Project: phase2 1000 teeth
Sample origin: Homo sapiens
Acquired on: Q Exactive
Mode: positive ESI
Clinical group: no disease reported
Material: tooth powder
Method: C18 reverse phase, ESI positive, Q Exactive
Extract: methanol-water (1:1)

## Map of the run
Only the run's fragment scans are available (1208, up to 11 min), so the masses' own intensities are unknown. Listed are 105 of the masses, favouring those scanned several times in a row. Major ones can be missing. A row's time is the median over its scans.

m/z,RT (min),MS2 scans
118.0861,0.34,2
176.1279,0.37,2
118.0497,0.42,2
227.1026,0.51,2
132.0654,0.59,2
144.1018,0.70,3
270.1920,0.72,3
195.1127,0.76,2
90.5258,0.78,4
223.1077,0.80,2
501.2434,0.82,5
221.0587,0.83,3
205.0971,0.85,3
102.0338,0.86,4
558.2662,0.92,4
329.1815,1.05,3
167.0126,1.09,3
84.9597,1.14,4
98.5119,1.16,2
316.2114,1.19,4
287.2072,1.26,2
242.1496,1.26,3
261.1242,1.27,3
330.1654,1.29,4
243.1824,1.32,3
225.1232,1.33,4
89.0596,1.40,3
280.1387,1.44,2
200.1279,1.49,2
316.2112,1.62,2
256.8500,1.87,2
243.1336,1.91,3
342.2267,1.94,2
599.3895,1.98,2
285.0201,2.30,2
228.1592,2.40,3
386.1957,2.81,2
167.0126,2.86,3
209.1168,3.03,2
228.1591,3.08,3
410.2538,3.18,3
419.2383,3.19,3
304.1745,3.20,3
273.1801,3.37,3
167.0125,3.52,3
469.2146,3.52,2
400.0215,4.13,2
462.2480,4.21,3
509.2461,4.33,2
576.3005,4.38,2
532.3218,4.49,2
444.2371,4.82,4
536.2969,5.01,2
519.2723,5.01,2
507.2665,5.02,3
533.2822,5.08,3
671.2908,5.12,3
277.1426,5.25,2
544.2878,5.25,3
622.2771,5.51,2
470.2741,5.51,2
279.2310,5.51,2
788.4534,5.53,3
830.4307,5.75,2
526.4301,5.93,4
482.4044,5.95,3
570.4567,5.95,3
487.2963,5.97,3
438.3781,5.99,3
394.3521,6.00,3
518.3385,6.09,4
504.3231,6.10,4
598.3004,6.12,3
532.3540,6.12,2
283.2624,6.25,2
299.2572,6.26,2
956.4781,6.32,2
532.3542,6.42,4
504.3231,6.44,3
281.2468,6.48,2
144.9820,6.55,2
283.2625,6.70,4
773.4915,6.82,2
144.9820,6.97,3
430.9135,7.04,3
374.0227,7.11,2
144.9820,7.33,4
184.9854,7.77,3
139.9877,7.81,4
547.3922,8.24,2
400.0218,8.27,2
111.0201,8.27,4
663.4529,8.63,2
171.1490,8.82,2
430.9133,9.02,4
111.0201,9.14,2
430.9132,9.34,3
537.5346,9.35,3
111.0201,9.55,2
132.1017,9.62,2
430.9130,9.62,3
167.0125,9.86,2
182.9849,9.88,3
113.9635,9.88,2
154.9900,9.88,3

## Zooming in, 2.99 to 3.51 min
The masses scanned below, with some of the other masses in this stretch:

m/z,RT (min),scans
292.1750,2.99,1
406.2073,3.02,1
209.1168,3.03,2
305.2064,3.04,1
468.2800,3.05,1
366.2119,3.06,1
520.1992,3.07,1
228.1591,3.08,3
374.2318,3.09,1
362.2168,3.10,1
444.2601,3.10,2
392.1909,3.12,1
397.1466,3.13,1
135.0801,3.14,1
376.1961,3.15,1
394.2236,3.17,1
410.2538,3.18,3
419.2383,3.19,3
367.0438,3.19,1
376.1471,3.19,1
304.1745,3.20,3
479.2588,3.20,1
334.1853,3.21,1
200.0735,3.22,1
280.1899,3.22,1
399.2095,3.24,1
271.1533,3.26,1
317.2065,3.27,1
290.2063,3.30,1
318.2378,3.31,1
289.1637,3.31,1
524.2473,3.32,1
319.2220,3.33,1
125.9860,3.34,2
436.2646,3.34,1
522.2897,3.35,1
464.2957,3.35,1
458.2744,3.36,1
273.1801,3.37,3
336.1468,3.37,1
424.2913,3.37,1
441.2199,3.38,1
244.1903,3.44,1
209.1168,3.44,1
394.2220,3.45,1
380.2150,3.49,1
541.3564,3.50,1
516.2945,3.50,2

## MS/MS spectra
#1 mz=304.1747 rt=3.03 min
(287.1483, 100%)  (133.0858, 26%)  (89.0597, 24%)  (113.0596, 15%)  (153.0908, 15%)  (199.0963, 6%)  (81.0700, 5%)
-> Composition C14H26NO6+; not identified further.
Annotated peaks: 287.1483: C14H23O6+ (NH3 lost) | 199.0963: C10H15O4+ | 153.0908: C9H13O2+ | 133.0858: C6H13O3+ | 113.0596: C6H9O2+ | 89.0597: C4H9O2+ | 81.0700: C6H9+

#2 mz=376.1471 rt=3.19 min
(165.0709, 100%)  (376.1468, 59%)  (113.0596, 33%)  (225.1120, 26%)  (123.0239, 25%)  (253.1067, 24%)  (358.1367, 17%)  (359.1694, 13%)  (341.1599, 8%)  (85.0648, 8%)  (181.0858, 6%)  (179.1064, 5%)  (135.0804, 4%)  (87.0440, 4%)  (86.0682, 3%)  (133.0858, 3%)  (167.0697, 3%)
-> Tentatively Haloperidol, O=C(CCCN1CCC(O)(c2ccc(Cl)cc2)CC1)c1ccc(F)cc1 (C21H23ClFNO2, [M+H]+).
Ranked candidates for C21H23ClFNO2 [M+H]+: Haloperidol, O=C(CCCN1CCC(O)(c2ccc(Cl)cc2)CC1)c1ccc(F)cc1: 0.58 | O=C(CCCN1CCC(O)(c2ccc(Cl)cc2)CC1)c1ccccc1F: 0.25 | O=C(CCCN1CCC(O)(c2ccccc2Cl)CC1)c1ccc(F)cc1: 0.03 | other: 0.14
Annotated peaks: 376.1468: C21H24ClFNO2+ precursor | 358.1367: C21H22ClFNO+ (H2O lost) | 179.1064: C11H15O2+ | 165.0709: C10H10FO+ | 123.0239: C7H4FO+ | 113.0596: C6H9O2+ | 85.0648: C5H9O+

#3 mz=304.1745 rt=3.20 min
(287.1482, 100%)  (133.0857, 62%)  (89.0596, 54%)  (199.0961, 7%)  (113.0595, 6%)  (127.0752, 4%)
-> Likely formula C14H22O6 ([M+NH4]+, ion C14H26NO6+).
Annotated peaks: 287.1482: C14H23O6+ (NH3 lost) | 199.0961: C10H15O4+ | 133.0857: C6H13O3+ | 113.0595: C6H9O2+ | 89.0596: C4H9O2+

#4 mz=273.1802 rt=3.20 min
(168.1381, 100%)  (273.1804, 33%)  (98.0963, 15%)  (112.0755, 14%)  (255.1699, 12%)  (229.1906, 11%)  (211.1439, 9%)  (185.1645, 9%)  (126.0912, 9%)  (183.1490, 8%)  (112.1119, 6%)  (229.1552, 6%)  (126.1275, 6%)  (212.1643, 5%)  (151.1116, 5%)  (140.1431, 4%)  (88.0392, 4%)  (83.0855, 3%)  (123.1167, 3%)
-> Composition C13H25N2O4+; not identified further.
Annotated peaks: 273.1804: C13H25N2O4+ precursor | 255.1699: C13H23N2O3+ (H2O lost) | 229.1906: C12H25N2O2+ (CO2 lost) | 229.1552: C11H21N2O3+ (C2H4O lost) | 212.1643: C12H22NO2+ (CH3NO2 lost) | 211.1439: C11H19N2O2+ (C2H6O2 lost) | 185.1645: C10H21N2O+ (C3H4O3 lost) | 183.1490: C10H19N2O+ (C3H6O3 lost) | 168.1381: C10H18NO+ | 151.1116: C10H15O+ | 140.1431: C9H18N+ | 126.1275: C8H16N+ | 126.0912: C7H12NO+ | 112.1119: C7H14N+ | 112.0755: C6H10NO+ | 98.0963: C6H12N+

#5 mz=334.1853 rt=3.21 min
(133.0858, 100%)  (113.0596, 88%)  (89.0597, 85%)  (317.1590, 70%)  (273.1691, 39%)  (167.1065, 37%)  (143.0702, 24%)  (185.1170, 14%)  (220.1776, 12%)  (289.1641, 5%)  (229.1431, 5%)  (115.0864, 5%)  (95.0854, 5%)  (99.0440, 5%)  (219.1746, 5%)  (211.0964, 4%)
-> Composition C15H28NO7+; not identified further.
Annotated peaks: 317.1590: C15H25O7+ (NH3 lost) | 289.1641: C14H25O6+ (CH3NO lost) | 273.1691: C14H25O5+ (CH3NO2 lost) | 229.1431: C12H21O4+ | 185.1170: C10H17O3+ | 167.1065: C10H15O2+ | 143.0702: C7H11O3+ | 133.0858: C6H13O3+ | 113.0596: C6H9O2+ | 99.0440: C5H7O2+ | 95.0854: C7H11+ | 89.0597: C4H9O2+

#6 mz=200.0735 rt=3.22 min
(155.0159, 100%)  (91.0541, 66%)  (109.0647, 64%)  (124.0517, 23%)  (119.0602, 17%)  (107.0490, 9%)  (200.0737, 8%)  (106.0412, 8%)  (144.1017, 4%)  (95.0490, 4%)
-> Composition C9H14NO2S+; not identified further.
Annotated peaks: 200.0737: C9H14NO2S+ precursor | 155.0159: C7H7O2S+ (C2H7N lost) | 124.0517: C7H8O2+• | 109.0647: C7H9O+ (C2H5NOS lost) | 107.0490: C7H7O+ (C2H7NOS lost) | 95.0490: C6H7O+ | 91.0541: C7H7+

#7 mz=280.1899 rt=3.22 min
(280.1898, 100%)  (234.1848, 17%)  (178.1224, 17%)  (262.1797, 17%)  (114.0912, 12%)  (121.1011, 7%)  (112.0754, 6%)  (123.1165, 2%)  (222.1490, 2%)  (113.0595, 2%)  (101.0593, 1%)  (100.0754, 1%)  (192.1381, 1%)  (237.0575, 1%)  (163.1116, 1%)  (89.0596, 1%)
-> Composition C16H26NO3+; not identified further.
Annotated peaks: 280.1898: C16H26NO3+ precursor | 262.1797: C16H24NO2+ (H2O lost) | 234.1848: C15H24NO+ (CH2O2 lost) | 222.1490: C13H20NO2+ (C3H6O lost) | 192.1381: C12H18NO+ (C4H8O2 lost) | 178.1224: C11H16NO+ | 163.1116: C11H15O+ | 123.1165: C9H15+ | 121.1011: C9H13+ | 114.0912: C6H12NO+ | 113.0595: C6H9O2+ | 112.0754: C6H10NO+ | 101.0593: C5H9O2+ | 100.0754: C5H10NO+

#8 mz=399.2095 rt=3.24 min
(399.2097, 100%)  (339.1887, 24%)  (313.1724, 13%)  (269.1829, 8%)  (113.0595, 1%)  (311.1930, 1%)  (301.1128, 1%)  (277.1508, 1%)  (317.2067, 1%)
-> Likely formula C17H32N2O7 ([M+Na]+, ion C17H32N2NaO7+). Likely class: Carboxylic acids and derivatives.
Annotated peaks: 399.2097: C17H32N2NaO7+ precursor | 339.1887: C15H28N2NaO5+ (C2H4O2 lost) | 313.1724: C13H26N2NaO5+ (C4H6O2 lost) | 311.1930: C14H28N2NaO4+ (C3H4O3 lost) | 269.1829: C12H26N2NaO3+ | 113.0595: C6H9O2+

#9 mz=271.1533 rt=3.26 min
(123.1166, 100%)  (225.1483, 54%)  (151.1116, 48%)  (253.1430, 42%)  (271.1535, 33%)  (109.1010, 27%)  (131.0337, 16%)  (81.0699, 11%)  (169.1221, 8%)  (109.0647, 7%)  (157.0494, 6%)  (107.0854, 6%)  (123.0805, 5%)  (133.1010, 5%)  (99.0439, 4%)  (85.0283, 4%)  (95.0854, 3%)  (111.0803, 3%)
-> Composition C14H23O5+; not identified further.
Annotated peaks: 271.1535: C14H23O5+ precursor | 253.1430: C14H21O4+ (H2O lost) | 225.1483: C13H21O3+ (CH2O2 lost) | 169.1221: C10H17O2+ | 157.0494: C7H9O4+ | 151.1116: C10H15O+ | 133.1010: C10H13+ | 131.0337: C5H7O4+ | 123.1166: C9H15+ | 123.0805: C8H11O+ | 109.1010: C8H13+ | 109.0647: C7H9O+ | 107.0854: C8H11+ | 99.0439: C5H7O2+ | 85.0283: C4H5O2+ | 81.0699: C6H9+

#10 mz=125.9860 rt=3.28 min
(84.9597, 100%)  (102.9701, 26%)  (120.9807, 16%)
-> Likely calcium adduct ion: CaC3H4NO2+.

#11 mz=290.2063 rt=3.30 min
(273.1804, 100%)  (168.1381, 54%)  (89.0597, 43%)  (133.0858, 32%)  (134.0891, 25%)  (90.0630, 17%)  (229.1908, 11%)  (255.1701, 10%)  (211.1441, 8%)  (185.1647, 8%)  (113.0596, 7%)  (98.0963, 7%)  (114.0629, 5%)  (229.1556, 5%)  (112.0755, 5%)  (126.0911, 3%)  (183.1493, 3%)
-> Composition C13H28N3O4+; not identified further. Likely class: Carboxylic acids and derivatives.
Annotated peaks: 273.1804: C13H25N2O4+ (NH3 lost) | 255.1701: C13H23N2O3+ (H2O + NH3 lost) | 229.1908: C12H25N2O2+ (CH3NO2 lost) | 229.1556: C11H21N2O3+ (C2H7NO lost) | 211.1441: C11H19N2O2+ | 185.1647: C10H21N2O+ | 168.1381: C10H18NO+ | 133.0858: C6H13O3+ | 113.0596: C6H9O2+ | 112.0755: C6H10NO+ | 98.0963: C6H12N+ | 89.0597: C4H9O2+

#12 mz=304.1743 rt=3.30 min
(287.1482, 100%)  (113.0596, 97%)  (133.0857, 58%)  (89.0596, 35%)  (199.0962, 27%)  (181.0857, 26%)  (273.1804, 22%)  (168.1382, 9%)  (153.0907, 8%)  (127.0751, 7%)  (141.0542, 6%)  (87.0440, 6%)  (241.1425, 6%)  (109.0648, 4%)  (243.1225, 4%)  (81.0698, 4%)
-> Best ion formula, uncertain: C14H26NO6+.
Annotated peaks: 287.1482: C14H23O6+ (NH3 lost) | 243.1225: C12H19O5+ (C2H7NO lost) | 241.1425: C13H21O4+ (CH5NO2 lost) | 199.0962: C10H15O4+ | 168.1382: C10H18NO+ | 153.0907: C9H13O2+ | 141.0542: C7H9O3+ | 133.0857: C6H13O3+ | 127.0751: C7H11O2+ | 113.0596: C6H9O2+ | 109.0648: C7H9O+ | 89.0596: C4H9O2+ | 87.0440: C4H7O2+

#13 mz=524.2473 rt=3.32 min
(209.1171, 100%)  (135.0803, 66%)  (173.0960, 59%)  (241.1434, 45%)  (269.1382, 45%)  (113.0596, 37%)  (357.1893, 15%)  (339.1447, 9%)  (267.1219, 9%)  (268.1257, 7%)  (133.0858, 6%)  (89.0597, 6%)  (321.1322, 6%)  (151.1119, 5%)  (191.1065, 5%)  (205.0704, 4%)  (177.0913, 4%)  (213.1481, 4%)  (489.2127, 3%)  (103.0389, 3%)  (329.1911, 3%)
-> Likely formula C26H34O10 ([M+NH4]+, ion C26H38NO10+).
Annotated peaks: 357.1893: C18H29O7+ | 339.1447: C17H23O7+ | 321.1322: C17H21O6+ | 269.1382: C14H21O5+ | 267.1219: C14H19O5+ | 241.1434: C13H21O4+ | 209.1171: C12H17O3+ | 191.1065: C12H15O2+ | 173.0960: C12H13O+ | 151.1119: C10H15O+ | 135.0803: C9H11O+ | 133.0858: C6H13O3+ | 113.0596: C6H9O2+ | 89.0597: C4H9O2+

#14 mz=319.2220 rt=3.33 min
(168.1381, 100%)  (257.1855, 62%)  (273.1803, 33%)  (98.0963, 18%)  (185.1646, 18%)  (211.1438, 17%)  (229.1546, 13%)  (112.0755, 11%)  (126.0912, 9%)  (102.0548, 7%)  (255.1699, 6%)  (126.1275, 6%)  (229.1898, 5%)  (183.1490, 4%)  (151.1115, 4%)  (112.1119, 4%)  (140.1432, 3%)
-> Likely formula C15H30N2O5 ([M+H]+, ion C15H31N2O5+).
Annotated peaks: 273.1803: C13H25N2O4+ (C2H6O lost) | 257.1855: C13H25N2O3+ (C2H6O2 lost) | 255.1699: C13H23N2O3+ | 229.1898: C12H25N2O2+ (C3H6O3 lost) | 229.1546: C11H21N2O3+ (C4H10O2 lost) | 185.1646: C10H21N2O+ | 183.1490: C10H19N2O+ | 168.1381: C10H18NO+ | 126.1275: C8H16N+ | 126.0912: C7H12NO+ | 112.0755: C6H10NO+ | 102.0548: C4H8NO2+ | 98.0963: C6H12N+

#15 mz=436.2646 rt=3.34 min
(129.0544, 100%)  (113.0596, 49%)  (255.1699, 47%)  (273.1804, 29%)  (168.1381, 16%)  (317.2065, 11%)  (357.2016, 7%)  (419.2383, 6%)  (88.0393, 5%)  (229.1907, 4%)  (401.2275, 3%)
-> Likely formula C19H34N2O8 ([M+NH4]+, ion C19H38N3O8+).
Annotated peaks: 419.2383: C19H35N2O8+ (NH3 lost) | 357.2016: C17H29N2O6+ | 317.2065: C15H29N2O5+ | 273.1804: C13H25N2O4+ | 255.1699: C13H23N2O3+ | 168.1381: C10H18NO+ | 129.0544: C6H9O3+ | 113.0596: C6H9O2+ | 88.0393: C3H6NO2+

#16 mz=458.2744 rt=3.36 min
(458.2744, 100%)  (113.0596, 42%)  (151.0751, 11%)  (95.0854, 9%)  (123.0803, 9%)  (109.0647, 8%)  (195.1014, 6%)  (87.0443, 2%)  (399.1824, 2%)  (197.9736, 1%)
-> Ranked ion formulas (unconfirmed): C23H40NO8+, score 0.86; C24H44NO3S2+, score 0.11. If C23H40NO8+: fragments: 195.1014 C11H15O3+, 151.0751 C9H11O2+, 123.0803 C8H11O+, 113.0596 C6H9O2+, 109.0647 C7H9O+, 95.0854 C7H11+, 87.0443 C4H7O2+.

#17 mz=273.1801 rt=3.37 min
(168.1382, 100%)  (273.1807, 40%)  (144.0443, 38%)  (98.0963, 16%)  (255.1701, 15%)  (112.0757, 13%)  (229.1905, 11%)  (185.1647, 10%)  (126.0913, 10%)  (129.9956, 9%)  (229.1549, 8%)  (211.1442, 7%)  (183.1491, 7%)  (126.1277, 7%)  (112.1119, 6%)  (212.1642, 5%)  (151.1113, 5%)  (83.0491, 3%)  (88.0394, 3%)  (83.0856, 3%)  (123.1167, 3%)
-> Likely formula C13H24N2O4 ([M+H]+, ion C13H25N2O4+).
Annotated peaks: 273.1807: C13H25N2O4+ precursor | 255.1701: C13H23N2O3+ (H2O lost) | 229.1905: C12H25N2O2+ (CO2 lost) | 229.1549: C11H21N2O3+ (C2H4O lost) | 212.1642: C12H22NO2+ (CH3NO2 lost) | 211.1442: C11H19N2O2+ (C2H6O2 lost) | 185.1647: C10H21N2O+ (C3H4O3 lost) | 183.1491: C10H19N2O+ (C3H6O3 lost) | 168.1382: C10H18NO+ | 151.1113: C10H15O+ | 144.0443: C9H6NO+ | 126.1277: C8H16N+ | 126.0913: C7H12NO+ | 112.1119: C7H14N+ | 112.0757: C6H10NO+ | 98.0963: C6H12N+

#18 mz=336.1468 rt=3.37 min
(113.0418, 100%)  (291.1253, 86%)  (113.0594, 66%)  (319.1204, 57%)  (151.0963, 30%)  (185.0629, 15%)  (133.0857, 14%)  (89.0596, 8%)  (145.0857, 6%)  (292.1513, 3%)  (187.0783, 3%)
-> Best ion formula, uncertain: C14H26NO6S+.
Annotated peaks: 319.1204: C14H23O6S+ (NH3 lost) | 291.1253: C13H23O5S+ (CH3NO lost) | 185.0629: C9H13O2S+ | 151.0963: C6H15O4+ | 145.0857: C7H13O3+ | 133.0857: C6H13O3+ | 113.0594: C6H9O2+ | 113.0418: C6H9S+ | 89.0596: C4H9O2+

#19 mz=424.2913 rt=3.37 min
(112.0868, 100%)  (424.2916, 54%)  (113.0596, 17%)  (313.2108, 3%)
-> Ranked ion formulas (unconfirmed): C21H38N5O4+, score 0.39. Fragments with one fitting formula: 113.0596 C6H9O2+, 112.0868 C5H10N3+.

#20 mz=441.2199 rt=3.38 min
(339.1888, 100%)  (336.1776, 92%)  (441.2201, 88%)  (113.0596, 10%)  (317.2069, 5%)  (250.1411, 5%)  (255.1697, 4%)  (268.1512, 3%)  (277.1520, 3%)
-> Comes out with scan 15, and the two masses fit one molecule, C19H34N2O8, as [M+NH4]+ there and [M+Na]+ here. That would make the ion C19H34N2NaO8+.
Annotated peaks: 441.2201: C19H34N2NaO8+ precursor | 339.1888: C15H28N2NaO5+ | 336.1776: C16H27NNaO5+ | 255.1697: C13H23N2O3+ | 250.1411: C12H21NNaO3+ | 113.0596: C6H9O2+

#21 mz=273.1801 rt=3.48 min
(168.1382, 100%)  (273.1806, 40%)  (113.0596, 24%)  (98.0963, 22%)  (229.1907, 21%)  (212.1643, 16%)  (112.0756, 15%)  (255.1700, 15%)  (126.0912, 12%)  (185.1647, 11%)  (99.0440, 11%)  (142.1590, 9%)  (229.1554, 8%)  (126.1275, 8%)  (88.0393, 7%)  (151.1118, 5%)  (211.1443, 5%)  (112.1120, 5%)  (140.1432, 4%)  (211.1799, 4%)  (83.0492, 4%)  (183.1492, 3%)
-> Likely formula C13H24N2O4 ([M+H]+, ion C13H25N2O4+).
Annotated peaks: 273.1806: C13H25N2O4+ precursor | 255.1700: C13H23N2O3+ (H2O lost) | 229.1907: C12H25N2O2+ (CO2 lost) | 229.1554: C11H21N2O3+ (C2H4O lost) | 212.1643: C12H22NO2+ (CH3NO2 lost) | 211.1443: C11H19N2O2+ (C2H6O2 lost) | 185.1647: C10H21N2O+ (C3H4O3 lost) | 168.1382: C10H18NO+ | 151.1118: C10H15O+ | 142.1590: C9H20N+ | 140.1432: C9H18N+ | 126.1275: C8H16N+ | 126.0912: C7H12NO+ | 113.0596: C6H9O2+ | 112.1120: C7H14N+ | 112.0756: C6H10NO+ | 99.0440: C5H7O2+ | 98.0963: C6H12N+ | 88.0393: C3H6NO2+

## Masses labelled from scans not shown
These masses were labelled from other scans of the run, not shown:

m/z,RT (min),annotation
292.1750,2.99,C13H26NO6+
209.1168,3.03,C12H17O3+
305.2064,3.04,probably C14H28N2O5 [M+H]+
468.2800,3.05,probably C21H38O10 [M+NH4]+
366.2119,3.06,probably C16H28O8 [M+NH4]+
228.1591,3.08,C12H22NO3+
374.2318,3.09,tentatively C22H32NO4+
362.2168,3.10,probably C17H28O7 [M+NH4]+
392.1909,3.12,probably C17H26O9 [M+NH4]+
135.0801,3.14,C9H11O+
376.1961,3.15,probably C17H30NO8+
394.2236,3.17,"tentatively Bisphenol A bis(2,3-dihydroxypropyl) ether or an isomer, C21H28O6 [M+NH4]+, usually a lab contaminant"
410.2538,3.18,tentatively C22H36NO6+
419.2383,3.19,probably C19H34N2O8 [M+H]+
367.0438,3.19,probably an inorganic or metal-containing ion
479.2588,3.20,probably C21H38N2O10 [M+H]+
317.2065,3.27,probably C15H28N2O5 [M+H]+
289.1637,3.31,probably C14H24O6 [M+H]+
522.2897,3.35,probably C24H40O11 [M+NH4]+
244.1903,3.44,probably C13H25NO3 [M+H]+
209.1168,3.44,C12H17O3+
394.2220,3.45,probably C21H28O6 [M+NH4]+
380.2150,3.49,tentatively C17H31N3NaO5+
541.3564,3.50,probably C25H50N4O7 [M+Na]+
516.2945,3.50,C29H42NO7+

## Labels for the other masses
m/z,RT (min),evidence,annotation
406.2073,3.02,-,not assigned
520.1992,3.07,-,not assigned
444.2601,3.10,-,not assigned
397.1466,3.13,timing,probably [M+Na]+ of the molecule that gives 392.1909 (C17H26O9)
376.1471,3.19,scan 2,"tentatively Haloperidol, C21H23ClFNO2 [M+H]+"
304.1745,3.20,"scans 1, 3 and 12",probably C14H22O6 [M+NH4]+
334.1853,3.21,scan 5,C15H28NO7+
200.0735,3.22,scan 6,C9H14NO2S+
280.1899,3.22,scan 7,C16H26NO3+
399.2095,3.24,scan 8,probably C17H32N2O7 [M+Na]+
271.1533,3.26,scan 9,C14H23O5+
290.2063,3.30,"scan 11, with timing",probably [M+NH4]+ of the molecule that gives 273.1801 (C13H24N2O4)
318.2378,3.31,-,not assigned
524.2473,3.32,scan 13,probably C26H34O10 [M+NH4]+
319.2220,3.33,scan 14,probably C15H30N2O5 [M+H]+
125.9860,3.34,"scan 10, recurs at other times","probably a calcium adduct ion (perhaps background, or a peak's tail)"
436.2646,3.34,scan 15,probably C19H34N2O8 [M+NH4]+
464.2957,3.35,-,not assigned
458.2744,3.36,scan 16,not assigned
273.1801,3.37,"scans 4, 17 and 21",probably C13H24N2O4 [M+H]+
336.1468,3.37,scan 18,tentatively C14H26NO6S+
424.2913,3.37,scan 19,not assigned
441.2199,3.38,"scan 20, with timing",probably [M+Na]+ of the molecule that gives 436.2646 (C19H34N2O8)

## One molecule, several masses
- At 3.12 min, 2 masses probably come from one molecule, C17H26O9: 392.1909 [M+NH4]+ and 397.1466 [M+Na]+.
- At 3.34 min, 2 masses probably come from one molecule, C19H34N2O8: 436.2646 [M+NH4]+ and 441.2199 [M+Na]+.
- At 3.37 min, 2 masses probably come from one molecule, C13H24N2O4: 273.1801 [M+H]+ and 290.2063 [M+NH4]+.